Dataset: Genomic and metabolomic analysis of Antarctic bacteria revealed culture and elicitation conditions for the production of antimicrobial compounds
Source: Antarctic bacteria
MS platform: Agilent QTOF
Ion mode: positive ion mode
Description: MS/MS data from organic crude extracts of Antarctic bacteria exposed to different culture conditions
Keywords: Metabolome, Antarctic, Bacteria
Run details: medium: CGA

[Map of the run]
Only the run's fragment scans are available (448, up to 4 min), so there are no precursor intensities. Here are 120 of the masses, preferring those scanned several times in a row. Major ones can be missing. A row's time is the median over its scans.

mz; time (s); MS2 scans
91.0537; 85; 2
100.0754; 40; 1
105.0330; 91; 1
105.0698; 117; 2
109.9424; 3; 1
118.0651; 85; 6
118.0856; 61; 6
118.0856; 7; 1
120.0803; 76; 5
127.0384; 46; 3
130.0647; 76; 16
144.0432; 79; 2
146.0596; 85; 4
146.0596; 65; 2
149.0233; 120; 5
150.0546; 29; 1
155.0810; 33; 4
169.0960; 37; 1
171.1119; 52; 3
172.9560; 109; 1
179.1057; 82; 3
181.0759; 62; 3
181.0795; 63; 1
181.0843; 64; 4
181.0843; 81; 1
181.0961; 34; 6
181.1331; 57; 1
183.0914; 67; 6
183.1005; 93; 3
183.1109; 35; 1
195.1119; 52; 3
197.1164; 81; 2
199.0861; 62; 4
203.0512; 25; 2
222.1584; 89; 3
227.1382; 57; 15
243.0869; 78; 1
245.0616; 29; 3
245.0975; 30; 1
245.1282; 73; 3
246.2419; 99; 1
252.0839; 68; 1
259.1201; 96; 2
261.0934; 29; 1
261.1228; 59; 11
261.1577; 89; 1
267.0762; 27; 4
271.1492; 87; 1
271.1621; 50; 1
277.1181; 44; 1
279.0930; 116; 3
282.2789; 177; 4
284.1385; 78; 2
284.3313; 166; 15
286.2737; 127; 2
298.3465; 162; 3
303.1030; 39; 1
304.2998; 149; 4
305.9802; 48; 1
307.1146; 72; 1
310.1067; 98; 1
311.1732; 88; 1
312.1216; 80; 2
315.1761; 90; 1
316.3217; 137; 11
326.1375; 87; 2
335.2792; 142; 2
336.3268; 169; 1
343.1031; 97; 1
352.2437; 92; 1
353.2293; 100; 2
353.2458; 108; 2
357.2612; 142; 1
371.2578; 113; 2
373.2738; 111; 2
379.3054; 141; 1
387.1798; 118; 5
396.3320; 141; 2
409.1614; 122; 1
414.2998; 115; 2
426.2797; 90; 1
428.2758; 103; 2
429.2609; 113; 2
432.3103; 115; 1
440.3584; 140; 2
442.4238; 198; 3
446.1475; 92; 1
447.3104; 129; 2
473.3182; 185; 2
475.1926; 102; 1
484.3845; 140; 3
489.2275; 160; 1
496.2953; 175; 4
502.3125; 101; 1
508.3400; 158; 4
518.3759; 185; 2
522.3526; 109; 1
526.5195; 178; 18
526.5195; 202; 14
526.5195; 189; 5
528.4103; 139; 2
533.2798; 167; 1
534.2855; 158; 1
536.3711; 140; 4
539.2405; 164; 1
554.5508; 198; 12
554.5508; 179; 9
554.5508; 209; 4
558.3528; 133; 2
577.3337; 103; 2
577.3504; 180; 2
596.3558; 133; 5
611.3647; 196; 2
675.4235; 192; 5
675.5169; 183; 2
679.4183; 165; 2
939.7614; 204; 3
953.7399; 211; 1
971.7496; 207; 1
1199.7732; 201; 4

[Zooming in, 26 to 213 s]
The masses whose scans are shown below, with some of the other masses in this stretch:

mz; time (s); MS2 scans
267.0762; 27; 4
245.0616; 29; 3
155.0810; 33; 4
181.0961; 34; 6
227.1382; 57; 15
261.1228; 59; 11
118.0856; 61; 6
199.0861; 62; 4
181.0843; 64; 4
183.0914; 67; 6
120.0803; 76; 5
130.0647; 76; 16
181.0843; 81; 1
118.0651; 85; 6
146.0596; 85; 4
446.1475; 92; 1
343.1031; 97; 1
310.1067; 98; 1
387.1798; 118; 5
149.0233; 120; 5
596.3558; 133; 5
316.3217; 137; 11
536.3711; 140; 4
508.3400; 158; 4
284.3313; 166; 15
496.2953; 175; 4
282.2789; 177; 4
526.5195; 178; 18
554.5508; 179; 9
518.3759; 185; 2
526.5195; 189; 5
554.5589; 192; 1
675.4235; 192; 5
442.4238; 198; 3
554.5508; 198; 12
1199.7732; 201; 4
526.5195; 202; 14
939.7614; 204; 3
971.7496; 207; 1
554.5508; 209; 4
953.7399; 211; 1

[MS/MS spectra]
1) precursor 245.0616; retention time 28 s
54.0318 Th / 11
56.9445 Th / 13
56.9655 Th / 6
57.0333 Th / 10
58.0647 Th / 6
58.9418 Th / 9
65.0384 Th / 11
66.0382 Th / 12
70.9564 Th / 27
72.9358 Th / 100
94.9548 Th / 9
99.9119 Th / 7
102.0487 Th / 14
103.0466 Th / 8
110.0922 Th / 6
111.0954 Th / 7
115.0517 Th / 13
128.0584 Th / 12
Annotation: By mass alone: 58.0647 C3H8N+, 57.0333 C3H5O+. Formula: undetermined. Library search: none.

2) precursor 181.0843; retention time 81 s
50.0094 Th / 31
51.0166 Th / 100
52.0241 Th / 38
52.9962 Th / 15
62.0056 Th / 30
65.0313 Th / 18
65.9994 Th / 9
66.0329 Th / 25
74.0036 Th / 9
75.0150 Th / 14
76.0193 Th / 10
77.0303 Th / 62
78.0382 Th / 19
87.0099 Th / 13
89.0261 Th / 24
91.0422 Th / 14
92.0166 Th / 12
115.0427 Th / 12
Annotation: Tentative composition C10H13O3+. Some main peaks are unassigned, so the spectrum may be mixed.

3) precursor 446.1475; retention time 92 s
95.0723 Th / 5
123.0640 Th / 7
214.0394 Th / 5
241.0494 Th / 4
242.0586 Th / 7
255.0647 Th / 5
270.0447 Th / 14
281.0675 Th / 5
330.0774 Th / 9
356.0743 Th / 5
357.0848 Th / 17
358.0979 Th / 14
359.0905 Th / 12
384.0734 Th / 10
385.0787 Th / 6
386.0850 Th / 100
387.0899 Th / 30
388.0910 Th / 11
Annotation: Candidate ion formulas, none certain: C21H25N3O6P+, score 0.09. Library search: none.

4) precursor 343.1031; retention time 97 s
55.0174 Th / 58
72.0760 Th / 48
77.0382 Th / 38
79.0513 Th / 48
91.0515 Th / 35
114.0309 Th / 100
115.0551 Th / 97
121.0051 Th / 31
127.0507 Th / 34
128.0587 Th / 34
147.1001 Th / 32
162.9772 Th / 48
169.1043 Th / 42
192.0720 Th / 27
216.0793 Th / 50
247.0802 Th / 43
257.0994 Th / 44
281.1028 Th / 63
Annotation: By mass alone: 55.0174 C3H3O+. Formula: undetermined. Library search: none.

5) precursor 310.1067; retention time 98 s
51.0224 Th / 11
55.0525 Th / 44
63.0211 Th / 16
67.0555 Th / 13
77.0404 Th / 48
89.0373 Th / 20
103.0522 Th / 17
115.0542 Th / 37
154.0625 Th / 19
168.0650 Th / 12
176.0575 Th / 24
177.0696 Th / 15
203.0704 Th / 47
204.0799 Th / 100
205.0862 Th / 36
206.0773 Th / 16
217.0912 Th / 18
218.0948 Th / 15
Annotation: By mass alone: 115.0542 C9H7+, 67.0555 C5H7+, 55.0525 C4H7+. Formula: undetermined. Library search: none.

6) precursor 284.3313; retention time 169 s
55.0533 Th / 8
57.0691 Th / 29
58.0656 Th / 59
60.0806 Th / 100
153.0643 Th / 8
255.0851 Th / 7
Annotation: [M]+ of C19H42N; probably cetrimonium, CCCCCCCCCCCCCCCC[N+](C)(C)C or a near isomer. Confidence 0.89. Likely class: Organonitrogen compounds.
Peak formulas, by exact mass:
60.0806: C3H10N+
58.0656: C3H8N+
57.0691: C4H9+
55.0533: C4H7+

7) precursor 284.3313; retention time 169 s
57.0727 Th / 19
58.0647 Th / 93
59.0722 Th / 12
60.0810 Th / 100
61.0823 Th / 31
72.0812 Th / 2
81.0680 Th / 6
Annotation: [M]+ of C19H42N; probably cetrimonium, CCCCCCCCCCCCCCCC[N+](C)(C)C or a near isomer. Confidence 0.88. Likely class: Organonitrogen compounds.
Peak formulas, by exact mass:
60.0810: C3H10N+
58.0647: C3H8N+

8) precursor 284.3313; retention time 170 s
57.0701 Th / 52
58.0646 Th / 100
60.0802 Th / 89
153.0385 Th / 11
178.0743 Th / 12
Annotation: [M]+ of C19H42N; probably cetrimonium, CCCCCCCCCCCCCCCC[N+](C)(C)C or a near isomer. Confidence 0.71. Likely class: Organonitrogen compounds.
Peak formulas, by exact mass:
60.0802: C3H10N+
58.0646: C3H8N+
57.0701: C4H9+

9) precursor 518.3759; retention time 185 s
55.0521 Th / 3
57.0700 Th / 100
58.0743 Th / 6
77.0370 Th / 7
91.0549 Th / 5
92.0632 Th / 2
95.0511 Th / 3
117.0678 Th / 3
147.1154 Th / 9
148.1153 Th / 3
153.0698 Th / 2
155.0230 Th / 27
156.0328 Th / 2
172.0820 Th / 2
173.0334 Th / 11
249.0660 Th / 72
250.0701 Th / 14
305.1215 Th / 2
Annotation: C31H53NO3P+; most likely C31H49O3P as [M+NH4]+. No structure assigned. Confidence 0.86. Likely class: Benzene and substituted derivatives.
Peak formulas, by exact mass:
249.0660: C13H14O3P+
147.1154: C11H15+
91.0549: C7H7+
77.0370: C6H5+
57.0700: C4H9+

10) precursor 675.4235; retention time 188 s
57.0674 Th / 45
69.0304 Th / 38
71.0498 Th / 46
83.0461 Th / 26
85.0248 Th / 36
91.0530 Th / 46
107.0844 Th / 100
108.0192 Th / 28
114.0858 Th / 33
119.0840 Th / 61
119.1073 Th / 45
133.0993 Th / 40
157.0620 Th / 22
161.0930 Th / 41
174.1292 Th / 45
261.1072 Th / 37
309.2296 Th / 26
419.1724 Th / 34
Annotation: By mass alone: 119.1073 C6H15O2+. Formula: undetermined. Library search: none.

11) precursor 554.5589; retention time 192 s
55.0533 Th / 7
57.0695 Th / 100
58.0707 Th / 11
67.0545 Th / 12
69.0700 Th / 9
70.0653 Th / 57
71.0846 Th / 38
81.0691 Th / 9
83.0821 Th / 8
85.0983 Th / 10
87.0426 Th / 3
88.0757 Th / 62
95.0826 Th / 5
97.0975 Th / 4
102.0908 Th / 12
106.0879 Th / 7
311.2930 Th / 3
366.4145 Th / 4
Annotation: By mass alone: 88.0757 C4H10NO+, 71.0846 C5H11+, 70.0653 C4H8N+, 69.0700 C5H9+, 67.0545 C5H7+, 57.0695 C4H9+, 55.0533 C4H7+. Formula: undetermined. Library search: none.

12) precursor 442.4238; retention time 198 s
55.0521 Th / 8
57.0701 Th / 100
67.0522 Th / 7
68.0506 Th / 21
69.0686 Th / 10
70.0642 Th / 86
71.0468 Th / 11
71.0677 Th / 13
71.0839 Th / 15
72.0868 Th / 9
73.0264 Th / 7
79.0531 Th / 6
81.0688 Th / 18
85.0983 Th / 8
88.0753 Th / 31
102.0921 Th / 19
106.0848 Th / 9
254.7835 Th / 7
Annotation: Candidate ion formulas, none certain: C27H56NO3+, score 0.77. Top candidate: [M+H]+ of C27H55NO3. Assuming C27H56NO3+: fragment formulas: 106.0848 C4H12NO2+, 102.0921 C5H12NO+, 88.0753 C4H10NO+, 81.0688 C6H9+, 79.0531 C6H7+, 71.0839 C5H11+, 70.0642 C4H8N+, 69.0686 C5H9+, 68.0506 C4H6N+, 57.0701 C4H9+. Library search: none.

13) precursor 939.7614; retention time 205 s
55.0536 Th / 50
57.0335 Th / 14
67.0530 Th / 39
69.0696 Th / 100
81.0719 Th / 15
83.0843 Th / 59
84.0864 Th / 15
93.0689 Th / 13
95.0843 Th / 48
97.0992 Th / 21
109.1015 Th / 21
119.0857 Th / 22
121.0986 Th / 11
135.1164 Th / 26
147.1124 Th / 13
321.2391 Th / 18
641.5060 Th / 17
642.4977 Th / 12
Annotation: C57H104NaO8+; most likely C57H104O8 as [M+Na]+. No structure assigned. Confidence 0.79.
Peak formulas, by exact mass:
135.1164: C10H15+
119.0857: C9H11+
109.1015: C8H13+
97.0992: C7H13+
93.0689: C7H9+
83.0843: C6H11+
69.0696: C5H9+
57.0335: C3H5O+
55.0536: C4H7+

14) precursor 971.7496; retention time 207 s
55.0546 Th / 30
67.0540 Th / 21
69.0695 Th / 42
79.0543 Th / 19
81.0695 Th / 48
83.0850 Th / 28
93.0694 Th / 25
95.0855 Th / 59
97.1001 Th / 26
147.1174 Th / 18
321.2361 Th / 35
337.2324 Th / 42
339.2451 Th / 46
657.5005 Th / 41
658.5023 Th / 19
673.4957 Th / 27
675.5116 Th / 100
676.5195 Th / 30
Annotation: Tentative composition C57H104NaO10+.
Peak formulas, by exact mass:
337.2324: C18H34NaO4+
321.2361: C18H34NaO3+
147.1174: C11H15+
97.1001: C7H13+
95.0855: C7H11+
93.0694: C7H9+
83.0850: C6H11+
81.0695: C6H9+
79.0543: C6H7+
69.0695: C5H9+
67.0540: C5H7+
55.0546: C4H7+

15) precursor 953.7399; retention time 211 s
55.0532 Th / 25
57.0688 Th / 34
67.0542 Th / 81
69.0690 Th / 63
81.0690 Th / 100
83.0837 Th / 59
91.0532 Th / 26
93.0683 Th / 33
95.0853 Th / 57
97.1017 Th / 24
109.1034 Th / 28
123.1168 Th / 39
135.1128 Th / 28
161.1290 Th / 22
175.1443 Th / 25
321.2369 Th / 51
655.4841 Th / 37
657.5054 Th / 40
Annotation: Tentative composition C59H101O9+. Confidence 0.51.
Peak formulas, by exact mass:
657.5054: C41H69O6+
123.1168: C9H15+
97.1017: C7H13+
95.0853: C7H11+
93.0683: C7H9+
91.0532: C7H7+
83.0837: C6H11+
81.0690: C6H9+
69.0690: C5H9+
67.0542: C5H7+
57.0688: C4H9+
55.0532: C4H7+

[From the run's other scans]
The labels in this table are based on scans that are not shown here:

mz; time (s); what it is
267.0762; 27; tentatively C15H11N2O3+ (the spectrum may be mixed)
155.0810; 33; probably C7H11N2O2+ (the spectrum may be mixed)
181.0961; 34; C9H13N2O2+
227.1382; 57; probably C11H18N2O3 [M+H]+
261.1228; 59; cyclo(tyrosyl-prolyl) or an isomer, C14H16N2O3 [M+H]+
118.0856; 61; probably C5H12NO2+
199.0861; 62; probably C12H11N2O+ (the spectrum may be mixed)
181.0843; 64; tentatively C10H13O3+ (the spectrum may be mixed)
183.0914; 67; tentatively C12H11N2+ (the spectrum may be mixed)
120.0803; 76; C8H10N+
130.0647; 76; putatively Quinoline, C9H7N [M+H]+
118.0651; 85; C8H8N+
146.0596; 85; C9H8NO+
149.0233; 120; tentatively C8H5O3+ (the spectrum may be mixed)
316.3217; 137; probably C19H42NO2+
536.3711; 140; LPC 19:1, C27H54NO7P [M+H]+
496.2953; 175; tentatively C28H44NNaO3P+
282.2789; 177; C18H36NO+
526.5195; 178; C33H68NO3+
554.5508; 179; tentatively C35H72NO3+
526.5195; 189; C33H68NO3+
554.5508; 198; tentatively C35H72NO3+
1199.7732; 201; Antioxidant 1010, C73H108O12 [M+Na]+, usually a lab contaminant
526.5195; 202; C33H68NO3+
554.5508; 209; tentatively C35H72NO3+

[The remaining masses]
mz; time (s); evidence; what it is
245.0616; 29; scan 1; unlabelled
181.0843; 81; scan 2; tentatively C10H13O3+ (the spectrum may be mixed)
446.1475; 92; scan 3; unlabelled
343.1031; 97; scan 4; unlabelled
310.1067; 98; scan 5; unlabelled
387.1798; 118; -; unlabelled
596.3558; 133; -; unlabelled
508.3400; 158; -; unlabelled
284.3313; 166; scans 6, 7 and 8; likely cetrimonium or an isomer, C19H42N [M]+, usually a lab contaminant
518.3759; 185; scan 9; probably C31H49O3P [M+NH4]+
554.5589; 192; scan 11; unlabelled
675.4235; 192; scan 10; unlabelled
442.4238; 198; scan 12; unlabelled
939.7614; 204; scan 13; probably C57H104O8 [M+Na]+
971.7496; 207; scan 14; tentatively C57H104NaO10+
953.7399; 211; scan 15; tentatively C59H101O9+